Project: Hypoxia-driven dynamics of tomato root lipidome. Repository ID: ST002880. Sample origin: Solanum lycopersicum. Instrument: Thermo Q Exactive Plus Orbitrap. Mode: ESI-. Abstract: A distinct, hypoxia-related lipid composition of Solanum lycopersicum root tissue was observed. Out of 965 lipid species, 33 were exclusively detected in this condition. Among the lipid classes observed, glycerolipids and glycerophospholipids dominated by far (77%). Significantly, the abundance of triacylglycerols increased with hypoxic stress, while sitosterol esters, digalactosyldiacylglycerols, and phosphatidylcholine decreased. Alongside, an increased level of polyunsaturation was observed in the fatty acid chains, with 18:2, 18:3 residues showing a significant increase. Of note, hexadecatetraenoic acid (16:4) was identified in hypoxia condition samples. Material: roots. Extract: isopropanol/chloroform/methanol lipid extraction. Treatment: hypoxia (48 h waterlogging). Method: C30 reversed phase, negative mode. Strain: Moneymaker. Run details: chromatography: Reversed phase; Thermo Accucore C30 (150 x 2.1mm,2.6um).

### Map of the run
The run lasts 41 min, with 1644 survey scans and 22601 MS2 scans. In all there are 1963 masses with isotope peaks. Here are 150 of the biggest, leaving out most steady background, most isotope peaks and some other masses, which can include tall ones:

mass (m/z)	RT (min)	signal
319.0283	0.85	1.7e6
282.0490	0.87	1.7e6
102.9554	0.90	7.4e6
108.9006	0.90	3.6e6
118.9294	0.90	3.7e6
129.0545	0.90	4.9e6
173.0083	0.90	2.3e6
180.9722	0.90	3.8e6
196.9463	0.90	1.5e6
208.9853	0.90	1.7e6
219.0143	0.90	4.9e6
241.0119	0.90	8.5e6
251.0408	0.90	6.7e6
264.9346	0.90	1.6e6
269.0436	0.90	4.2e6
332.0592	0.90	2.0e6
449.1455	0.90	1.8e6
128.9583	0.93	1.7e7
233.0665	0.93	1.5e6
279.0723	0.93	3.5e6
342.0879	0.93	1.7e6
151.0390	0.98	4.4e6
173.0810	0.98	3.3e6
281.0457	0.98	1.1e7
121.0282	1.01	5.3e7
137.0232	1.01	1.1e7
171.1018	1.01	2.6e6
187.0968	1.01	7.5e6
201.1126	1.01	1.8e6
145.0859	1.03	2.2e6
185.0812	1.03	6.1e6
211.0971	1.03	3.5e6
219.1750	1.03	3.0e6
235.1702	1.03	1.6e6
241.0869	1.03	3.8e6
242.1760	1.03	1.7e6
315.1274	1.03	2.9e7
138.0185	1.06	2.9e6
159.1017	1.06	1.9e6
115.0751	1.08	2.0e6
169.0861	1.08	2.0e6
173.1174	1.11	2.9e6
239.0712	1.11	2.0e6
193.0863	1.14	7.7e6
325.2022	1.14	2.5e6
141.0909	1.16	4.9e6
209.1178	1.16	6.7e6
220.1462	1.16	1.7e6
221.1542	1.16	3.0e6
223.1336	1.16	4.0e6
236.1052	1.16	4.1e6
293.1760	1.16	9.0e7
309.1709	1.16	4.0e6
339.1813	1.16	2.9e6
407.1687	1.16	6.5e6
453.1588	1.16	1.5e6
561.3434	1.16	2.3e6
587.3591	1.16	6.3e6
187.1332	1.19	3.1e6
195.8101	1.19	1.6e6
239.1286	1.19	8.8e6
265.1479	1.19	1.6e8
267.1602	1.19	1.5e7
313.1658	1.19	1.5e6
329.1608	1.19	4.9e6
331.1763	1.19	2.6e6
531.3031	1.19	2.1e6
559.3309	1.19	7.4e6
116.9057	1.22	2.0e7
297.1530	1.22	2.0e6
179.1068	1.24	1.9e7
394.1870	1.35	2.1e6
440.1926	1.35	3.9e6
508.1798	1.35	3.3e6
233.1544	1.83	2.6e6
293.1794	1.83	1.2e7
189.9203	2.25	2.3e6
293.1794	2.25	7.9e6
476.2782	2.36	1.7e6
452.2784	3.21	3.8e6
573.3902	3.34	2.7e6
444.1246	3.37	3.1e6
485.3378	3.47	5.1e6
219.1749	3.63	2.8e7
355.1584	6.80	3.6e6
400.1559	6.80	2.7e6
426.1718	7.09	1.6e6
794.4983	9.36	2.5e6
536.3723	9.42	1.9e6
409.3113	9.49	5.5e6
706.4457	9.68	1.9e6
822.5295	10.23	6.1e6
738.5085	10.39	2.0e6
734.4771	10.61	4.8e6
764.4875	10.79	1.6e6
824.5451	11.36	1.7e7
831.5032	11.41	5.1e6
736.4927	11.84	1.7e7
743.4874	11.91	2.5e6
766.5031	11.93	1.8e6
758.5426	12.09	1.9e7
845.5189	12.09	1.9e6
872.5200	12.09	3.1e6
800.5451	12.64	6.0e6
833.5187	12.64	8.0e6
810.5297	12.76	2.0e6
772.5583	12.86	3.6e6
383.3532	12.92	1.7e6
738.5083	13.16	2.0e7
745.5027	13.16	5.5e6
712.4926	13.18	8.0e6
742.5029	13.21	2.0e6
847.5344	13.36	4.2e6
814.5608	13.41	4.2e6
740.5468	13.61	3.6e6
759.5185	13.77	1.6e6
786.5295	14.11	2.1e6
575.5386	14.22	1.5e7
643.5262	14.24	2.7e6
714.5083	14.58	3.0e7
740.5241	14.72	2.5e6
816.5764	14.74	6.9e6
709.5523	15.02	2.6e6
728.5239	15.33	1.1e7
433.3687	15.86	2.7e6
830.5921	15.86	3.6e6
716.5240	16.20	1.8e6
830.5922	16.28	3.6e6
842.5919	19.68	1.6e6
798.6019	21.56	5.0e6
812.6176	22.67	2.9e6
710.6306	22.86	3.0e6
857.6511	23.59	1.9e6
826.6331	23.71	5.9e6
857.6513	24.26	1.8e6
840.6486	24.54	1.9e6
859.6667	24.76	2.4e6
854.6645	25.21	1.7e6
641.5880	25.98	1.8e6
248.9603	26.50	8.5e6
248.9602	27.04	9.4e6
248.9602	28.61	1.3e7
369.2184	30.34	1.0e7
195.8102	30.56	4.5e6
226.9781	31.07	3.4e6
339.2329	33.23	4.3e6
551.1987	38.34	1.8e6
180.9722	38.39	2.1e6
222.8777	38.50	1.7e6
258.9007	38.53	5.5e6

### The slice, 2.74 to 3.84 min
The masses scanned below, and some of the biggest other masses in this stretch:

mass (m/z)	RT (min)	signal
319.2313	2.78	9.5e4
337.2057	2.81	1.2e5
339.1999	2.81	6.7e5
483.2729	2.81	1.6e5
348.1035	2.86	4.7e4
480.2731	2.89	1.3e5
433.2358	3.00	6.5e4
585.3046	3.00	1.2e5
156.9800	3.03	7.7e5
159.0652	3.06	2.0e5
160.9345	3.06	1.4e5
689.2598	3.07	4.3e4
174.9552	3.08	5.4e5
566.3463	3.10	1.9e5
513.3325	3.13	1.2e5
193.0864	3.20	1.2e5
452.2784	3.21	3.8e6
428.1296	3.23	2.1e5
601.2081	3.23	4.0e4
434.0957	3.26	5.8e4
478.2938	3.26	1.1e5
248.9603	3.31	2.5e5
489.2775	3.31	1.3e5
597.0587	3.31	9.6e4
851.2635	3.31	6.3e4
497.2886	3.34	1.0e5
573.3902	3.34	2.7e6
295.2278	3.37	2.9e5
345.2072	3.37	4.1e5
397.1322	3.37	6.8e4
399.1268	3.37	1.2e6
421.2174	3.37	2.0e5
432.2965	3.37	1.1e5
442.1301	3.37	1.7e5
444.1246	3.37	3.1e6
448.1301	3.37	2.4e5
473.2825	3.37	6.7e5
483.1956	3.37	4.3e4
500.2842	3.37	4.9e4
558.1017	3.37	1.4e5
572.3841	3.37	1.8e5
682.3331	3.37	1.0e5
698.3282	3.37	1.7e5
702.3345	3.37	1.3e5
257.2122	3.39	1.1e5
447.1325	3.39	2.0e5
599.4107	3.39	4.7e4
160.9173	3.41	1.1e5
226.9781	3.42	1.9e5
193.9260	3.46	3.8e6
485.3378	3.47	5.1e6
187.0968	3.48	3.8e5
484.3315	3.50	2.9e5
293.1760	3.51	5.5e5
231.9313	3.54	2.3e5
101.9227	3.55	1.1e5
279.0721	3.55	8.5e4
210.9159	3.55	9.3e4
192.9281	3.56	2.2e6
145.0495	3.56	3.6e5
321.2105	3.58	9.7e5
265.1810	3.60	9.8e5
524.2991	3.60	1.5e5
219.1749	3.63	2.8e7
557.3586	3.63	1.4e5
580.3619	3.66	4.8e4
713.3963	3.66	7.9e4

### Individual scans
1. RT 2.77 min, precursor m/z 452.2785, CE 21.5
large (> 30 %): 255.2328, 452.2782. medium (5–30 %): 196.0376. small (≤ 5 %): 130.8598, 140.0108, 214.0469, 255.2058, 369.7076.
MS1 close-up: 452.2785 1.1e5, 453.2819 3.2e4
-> Fragments are those of a lysophosphatidylethanolamine. Mass fits LPE 16:0, C21H44NO7P, as [M-H]-. The spectrum gives chain length, not branching or attachment site.
Fragment ions:
- 196.0376 C5H11NO5P-
- 255.2328 C16H31O2-
- 452.2782 C21H43NO7P- (precursor)

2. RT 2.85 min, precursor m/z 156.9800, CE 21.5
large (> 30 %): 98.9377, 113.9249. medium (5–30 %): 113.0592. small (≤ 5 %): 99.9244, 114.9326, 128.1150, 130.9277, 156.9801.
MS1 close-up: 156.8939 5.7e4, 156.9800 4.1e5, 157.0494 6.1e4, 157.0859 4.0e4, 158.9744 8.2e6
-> Likely inorganic or metal-containing ion.

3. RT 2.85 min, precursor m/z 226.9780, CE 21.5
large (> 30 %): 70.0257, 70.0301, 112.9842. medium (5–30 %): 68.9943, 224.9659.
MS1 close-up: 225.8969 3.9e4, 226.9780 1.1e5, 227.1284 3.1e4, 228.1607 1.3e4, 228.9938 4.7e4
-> Likely inorganic or metal-containing ion. This scan alone may not settle the call.

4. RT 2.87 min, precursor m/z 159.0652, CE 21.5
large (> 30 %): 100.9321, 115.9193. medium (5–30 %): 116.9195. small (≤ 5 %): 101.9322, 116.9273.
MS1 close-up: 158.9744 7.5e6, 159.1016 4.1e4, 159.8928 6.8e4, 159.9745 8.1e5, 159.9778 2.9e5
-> Likely inorganic or metal-containing ion. The spectrum may be mixed.

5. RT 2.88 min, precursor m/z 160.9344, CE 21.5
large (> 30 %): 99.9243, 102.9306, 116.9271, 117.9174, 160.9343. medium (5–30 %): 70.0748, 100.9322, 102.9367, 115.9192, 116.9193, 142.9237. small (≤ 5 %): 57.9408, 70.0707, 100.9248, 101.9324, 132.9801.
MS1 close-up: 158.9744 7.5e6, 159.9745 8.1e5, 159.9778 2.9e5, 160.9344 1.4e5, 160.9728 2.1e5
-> Likely inorganic or metal-containing ion. The spectrum may be mixed.

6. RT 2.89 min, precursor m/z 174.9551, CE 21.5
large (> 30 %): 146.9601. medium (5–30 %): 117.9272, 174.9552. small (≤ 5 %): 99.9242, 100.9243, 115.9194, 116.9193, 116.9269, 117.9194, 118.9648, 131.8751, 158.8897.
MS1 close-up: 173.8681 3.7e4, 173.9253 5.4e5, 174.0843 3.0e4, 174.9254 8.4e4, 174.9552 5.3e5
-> Likely inorganic or metal-containing ion.

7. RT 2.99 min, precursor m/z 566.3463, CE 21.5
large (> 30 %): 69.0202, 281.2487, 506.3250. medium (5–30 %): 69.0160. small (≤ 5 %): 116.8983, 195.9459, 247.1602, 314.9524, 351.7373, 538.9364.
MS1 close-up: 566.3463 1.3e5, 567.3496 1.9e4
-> Lipid: LPC 18:1 (C26H52NO7P, [M+HCOO]-).
Fragment ions:
- 281.2487 C18H33O2-
- 506.3250 C25H49NO7P- loss of C2H4O2

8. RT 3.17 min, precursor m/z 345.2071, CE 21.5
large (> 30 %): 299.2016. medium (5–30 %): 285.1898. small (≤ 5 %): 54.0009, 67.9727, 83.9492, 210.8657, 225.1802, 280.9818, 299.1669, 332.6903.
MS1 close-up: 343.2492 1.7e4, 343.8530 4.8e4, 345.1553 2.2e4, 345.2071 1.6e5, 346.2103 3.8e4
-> Ion formula C21H29O4-; adduct and structure open.
Fragment ions:
- 299.2016 C20H27O2- loss of CH2O2

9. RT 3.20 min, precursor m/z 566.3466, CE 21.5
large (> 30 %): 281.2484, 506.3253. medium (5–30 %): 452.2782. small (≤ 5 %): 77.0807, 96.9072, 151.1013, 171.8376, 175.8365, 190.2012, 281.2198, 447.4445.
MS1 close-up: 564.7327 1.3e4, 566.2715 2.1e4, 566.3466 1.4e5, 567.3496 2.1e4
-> lysophosphatidylcholine; LPC 18:1; C26H52NO7P; [M+HCOO]-. The chain is known only by its carbons and double bonds.
Fragment ions:
- 281.2484 C18H33O2-
- 452.2782 C21H43NO7P-
- 506.3253 C25H49NO7P- loss of C2H4O2

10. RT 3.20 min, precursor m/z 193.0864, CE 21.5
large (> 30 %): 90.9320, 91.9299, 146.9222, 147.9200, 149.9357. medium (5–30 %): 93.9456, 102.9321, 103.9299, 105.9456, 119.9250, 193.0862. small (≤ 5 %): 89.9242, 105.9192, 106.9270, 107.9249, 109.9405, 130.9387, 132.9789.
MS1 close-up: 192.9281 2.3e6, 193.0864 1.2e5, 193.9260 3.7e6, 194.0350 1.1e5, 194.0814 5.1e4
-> Likely inorganic or metal-containing ion. The spectrum may be mixed.

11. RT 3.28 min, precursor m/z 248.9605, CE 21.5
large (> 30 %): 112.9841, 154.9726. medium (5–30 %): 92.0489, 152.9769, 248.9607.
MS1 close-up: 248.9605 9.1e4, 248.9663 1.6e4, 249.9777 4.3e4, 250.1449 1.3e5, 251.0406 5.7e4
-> Likely inorganic or metal-containing ion.

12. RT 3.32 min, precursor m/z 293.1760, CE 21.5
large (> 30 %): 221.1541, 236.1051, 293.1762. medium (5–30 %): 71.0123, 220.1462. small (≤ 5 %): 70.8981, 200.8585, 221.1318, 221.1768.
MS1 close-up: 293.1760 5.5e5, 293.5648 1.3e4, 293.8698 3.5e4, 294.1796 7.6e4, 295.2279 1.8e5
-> Ion formula C17H25O4-; adduct and structure open.
Fragment ions:
- 221.1541 C14H21O2- loss of C3H4O2
- 236.1051 C13H16O4-•
- 293.1762 C17H25O4- (precursor)

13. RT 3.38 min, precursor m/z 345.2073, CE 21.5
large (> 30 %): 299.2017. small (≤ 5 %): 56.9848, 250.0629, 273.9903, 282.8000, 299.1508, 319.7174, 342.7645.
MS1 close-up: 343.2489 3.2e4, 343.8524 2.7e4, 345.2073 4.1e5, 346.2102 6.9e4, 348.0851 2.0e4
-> Ion formula C21H29O4-; adduct and structure open.
Fragment ions:
- 299.2017 C20H27O2- loss of CH2O2

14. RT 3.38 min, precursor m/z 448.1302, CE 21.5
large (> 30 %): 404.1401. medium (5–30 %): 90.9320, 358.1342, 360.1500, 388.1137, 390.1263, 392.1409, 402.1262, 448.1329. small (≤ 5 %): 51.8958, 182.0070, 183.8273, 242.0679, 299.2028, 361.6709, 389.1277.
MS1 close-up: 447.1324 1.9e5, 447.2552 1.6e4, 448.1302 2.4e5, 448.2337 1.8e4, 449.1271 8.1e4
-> Best ion formula, uncertain: C27H18N3O4-.
Fragment ions:
- 358.1342 C25H16N3- loss of C2H2O4
- 360.1500 C25H18N3- loss of C2O4
- 392.1409 C25H18N3O2- loss of C2O2
- 404.1401 C26H18N3O2- loss of CO2
- 448.1329 C27H18N3O4- (precursor)

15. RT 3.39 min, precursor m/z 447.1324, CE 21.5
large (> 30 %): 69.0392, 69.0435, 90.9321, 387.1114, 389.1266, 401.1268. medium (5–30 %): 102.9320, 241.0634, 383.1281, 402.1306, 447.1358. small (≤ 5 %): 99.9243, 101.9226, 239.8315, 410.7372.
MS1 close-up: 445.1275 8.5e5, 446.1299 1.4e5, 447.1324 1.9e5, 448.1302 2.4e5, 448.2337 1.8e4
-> Precursor loses CH2O2 to 401.1268, C2H4O2 to 387.1114. No formula scored well. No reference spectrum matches.

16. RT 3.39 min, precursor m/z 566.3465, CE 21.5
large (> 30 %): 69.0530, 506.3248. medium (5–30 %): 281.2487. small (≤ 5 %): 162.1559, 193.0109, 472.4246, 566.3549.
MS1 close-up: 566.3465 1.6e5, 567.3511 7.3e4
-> Fragments are those of a lysophosphatidylcholine. Mass fits LPC 18:1, C26H52NO7P, as [M+HCOO]-. The chain is known only by its carbons and double bonds.
Fragment ions:
- 281.2487 C18H33O2-
- 506.3248 C25H49NO7P- loss of C2H4O2

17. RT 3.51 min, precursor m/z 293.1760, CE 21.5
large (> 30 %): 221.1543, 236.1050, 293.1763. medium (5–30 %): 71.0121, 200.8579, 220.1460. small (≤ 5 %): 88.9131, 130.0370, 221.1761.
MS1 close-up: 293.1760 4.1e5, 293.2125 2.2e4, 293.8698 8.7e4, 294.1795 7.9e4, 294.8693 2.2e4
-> Ion formula C17H25O4-; adduct and structure open.
Fragment ions:
- 221.1543 C14H21O2- loss of C3H4O2
- 236.1050 C13H16O4-•
- 293.1763 C17H25O4- (precursor)

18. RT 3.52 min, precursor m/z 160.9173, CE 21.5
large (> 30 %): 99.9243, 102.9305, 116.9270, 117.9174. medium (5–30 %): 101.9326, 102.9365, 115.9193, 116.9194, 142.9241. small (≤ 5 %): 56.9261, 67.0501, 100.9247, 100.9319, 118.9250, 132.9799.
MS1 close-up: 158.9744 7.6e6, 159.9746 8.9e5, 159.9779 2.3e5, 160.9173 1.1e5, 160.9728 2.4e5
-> Likely inorganic or metal-containing ion. The spectrum may be mixed.

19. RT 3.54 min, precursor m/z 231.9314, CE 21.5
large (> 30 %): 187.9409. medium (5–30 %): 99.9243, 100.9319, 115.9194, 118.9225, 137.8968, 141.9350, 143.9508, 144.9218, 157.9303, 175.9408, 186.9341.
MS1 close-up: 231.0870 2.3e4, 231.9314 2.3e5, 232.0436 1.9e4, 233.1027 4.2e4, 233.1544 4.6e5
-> Likely inorganic or metal-containing ion.

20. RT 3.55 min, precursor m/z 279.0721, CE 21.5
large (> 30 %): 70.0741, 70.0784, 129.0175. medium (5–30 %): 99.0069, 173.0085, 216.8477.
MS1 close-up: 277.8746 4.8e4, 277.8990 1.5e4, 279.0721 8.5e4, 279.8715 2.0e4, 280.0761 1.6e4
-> Best ion formula, uncertain: C10H15O9-. This scan alone may not settle the call. Much of the strong signal is not assigned to this ion.

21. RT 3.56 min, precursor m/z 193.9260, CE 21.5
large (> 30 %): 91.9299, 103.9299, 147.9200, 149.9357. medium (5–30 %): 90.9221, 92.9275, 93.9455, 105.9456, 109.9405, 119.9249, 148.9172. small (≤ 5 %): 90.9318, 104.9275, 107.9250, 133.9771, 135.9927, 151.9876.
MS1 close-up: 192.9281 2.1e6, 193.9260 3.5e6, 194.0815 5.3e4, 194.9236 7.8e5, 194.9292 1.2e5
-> Likely inorganic or metal-containing ion.

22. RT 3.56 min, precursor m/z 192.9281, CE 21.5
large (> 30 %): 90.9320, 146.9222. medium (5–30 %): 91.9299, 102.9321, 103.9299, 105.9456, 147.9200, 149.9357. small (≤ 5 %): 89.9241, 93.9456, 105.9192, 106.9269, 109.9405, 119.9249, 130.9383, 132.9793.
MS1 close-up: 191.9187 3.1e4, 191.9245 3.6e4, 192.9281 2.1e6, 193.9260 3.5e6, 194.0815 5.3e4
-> Likely inorganic or metal-containing ion.

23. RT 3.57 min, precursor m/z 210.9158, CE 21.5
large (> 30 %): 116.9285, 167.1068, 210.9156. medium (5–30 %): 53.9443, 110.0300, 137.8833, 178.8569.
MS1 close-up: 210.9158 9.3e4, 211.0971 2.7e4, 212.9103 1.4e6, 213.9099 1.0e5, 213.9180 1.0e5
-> Likely inorganic or metal-containing ion. This scan alone may not settle the call.

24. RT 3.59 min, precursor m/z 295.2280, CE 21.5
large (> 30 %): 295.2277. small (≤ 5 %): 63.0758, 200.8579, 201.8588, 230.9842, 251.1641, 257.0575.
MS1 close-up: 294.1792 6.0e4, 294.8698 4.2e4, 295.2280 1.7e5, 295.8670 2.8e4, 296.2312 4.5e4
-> Best ion formula, uncertain: C18H31O3-.

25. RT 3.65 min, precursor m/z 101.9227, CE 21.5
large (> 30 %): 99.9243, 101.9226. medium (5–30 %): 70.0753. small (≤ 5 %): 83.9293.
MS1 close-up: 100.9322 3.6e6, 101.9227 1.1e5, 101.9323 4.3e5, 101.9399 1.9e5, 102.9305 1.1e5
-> Likely inorganic or metal-containing ion. The spectrum may be mixed.

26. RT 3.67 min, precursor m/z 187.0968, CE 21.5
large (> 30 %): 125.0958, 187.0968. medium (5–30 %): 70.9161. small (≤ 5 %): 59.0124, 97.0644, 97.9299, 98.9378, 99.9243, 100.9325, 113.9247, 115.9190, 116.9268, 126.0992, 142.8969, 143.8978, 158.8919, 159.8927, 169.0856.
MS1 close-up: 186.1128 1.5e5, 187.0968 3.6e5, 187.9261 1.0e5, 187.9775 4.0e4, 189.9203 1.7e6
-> Likely inorganic or metal-containing ion. This scan alone may not settle the call.

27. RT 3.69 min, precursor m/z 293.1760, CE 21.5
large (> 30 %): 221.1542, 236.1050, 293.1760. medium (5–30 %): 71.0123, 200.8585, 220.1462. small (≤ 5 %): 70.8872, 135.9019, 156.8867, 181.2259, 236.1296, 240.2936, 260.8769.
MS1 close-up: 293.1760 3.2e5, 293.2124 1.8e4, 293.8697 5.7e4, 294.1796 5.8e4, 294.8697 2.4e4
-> C17H25O4-; most likely C17H26O4 as [M-H]-. No structure assigned.
Structure candidates for C17H26O4 [M-H]-, most likely first:
- CC(C)(C)C1=CC(O)(CCC(=O)O)C=C(C(C)(C)C)C1=O, p=0.37
- CCOC(=O)C1=CC(O)(C(C)(C)C)C(=O)C(C(C)(C)C)=C1, p=0.04
- (3,5-ditert-butyl-4-hydroxyphenyl) 3-hydroxypropanoate, CC(C)(C)c1cc(OC(=O)CCO)cc(C(C)(C)C)c1O, p=0.04
- none of these, p=0.55
Fragment ions:
- 221.1542 C14H21O2- loss of C3H4O2
- 236.1050 C13H16O4-•
- 293.1760 C17H25O4- (precursor)

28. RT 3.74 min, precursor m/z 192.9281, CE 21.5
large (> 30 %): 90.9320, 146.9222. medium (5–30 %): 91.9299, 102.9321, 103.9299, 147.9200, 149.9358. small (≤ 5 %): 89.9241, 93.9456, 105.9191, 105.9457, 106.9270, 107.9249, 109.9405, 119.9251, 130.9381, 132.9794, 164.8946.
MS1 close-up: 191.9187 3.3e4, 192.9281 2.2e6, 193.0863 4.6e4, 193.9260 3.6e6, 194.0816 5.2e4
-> Likely inorganic or metal-containing ion.

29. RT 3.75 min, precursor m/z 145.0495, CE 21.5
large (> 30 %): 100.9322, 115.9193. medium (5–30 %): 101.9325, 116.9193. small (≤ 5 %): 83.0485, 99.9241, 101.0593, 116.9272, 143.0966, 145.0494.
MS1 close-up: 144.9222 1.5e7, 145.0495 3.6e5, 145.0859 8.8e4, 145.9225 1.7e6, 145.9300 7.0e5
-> Likely inorganic or metal-containing ion. The spectrum may be mixed.

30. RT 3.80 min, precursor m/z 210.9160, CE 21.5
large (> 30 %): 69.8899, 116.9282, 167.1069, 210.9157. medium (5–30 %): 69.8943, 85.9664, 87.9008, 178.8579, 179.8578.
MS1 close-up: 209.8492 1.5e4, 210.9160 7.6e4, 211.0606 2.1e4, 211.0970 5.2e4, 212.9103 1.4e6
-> Likely inorganic or metal-containing ion. The spectrum may be mixed.

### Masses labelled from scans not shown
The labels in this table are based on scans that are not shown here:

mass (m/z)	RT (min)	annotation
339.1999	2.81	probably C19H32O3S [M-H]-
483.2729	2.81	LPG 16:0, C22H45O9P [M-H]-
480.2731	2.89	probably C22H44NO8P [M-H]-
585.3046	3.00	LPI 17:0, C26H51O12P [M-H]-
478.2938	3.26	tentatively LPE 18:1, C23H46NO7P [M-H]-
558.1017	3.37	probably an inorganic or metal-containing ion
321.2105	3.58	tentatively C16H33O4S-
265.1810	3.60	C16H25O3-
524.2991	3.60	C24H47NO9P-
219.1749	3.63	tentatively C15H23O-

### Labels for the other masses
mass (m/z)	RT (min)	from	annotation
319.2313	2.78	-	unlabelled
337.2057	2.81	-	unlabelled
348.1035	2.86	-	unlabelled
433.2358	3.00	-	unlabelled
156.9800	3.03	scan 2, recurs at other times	probably an inorganic or metal-containing ion (perhaps background, or a peak's tail)
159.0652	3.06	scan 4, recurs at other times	probably an inorganic or metal-containing ion (perhaps background, or a peak's tail)
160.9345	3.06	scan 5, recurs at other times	probably an inorganic or metal-containing ion (perhaps background, or a peak's tail)
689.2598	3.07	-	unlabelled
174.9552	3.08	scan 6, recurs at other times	probably an inorganic or metal-containing ion (perhaps background, or a peak's tail)
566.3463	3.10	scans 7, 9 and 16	LPC 18:1, C26H52NO7P [M+HCOO]-
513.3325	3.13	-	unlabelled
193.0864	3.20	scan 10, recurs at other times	probably an inorganic or metal-containing ion (perhaps background, or a peak's tail)
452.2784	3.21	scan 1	LPE 16:0, C21H44NO7P [M-H]-
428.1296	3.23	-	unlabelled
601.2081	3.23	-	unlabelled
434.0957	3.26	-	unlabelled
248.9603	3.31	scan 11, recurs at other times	probably an inorganic or metal-containing ion (perhaps background, or a peak's tail)
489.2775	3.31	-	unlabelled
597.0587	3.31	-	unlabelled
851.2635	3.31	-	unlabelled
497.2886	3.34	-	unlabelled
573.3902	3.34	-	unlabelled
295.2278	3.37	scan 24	tentatively C18H31O3-
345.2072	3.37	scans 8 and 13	C21H29O4-
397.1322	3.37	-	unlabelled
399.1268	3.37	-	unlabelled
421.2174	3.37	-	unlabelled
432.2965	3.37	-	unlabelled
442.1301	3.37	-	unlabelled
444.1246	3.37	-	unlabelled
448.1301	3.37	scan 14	tentatively C27H18N3O4-
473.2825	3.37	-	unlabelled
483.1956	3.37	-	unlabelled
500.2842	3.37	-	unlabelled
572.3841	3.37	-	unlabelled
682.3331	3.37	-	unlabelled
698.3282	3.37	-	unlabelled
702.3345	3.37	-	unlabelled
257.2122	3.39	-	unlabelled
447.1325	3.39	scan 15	unlabelled
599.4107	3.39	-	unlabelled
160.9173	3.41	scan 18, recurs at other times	probably an inorganic or metal-containing ion (perhaps background, or a peak's tail)
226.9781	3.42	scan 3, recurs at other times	probably an inorganic or metal-containing ion (perhaps background, or a peak's tail)
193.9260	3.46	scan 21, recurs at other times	probably an inorganic or metal-containing ion (perhaps background, or a peak's tail)
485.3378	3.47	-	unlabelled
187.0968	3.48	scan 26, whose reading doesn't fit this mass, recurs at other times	unlabelled (perhaps background, or a peak's tail)
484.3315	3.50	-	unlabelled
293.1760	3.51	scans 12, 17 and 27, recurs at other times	probably C17H26O4 [M-H]- (perhaps background, or a peak's tail)
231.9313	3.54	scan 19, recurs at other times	probably an inorganic or metal-containing ion (perhaps background, or a peak's tail)
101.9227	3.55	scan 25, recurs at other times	probably an inorganic or metal-containing ion (perhaps background, or a peak's tail)
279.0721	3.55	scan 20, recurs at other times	tentatively C10H15O9- (the spectrum may be mixed) (perhaps background, or a peak's tail)
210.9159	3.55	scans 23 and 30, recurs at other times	probably an inorganic or metal-containing ion (perhaps background, or a peak's tail)
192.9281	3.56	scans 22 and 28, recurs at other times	probably an inorganic or metal-containing ion (perhaps background, or a peak's tail)
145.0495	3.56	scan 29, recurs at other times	probably an inorganic or metal-containing ion (perhaps background, or a peak's tail)
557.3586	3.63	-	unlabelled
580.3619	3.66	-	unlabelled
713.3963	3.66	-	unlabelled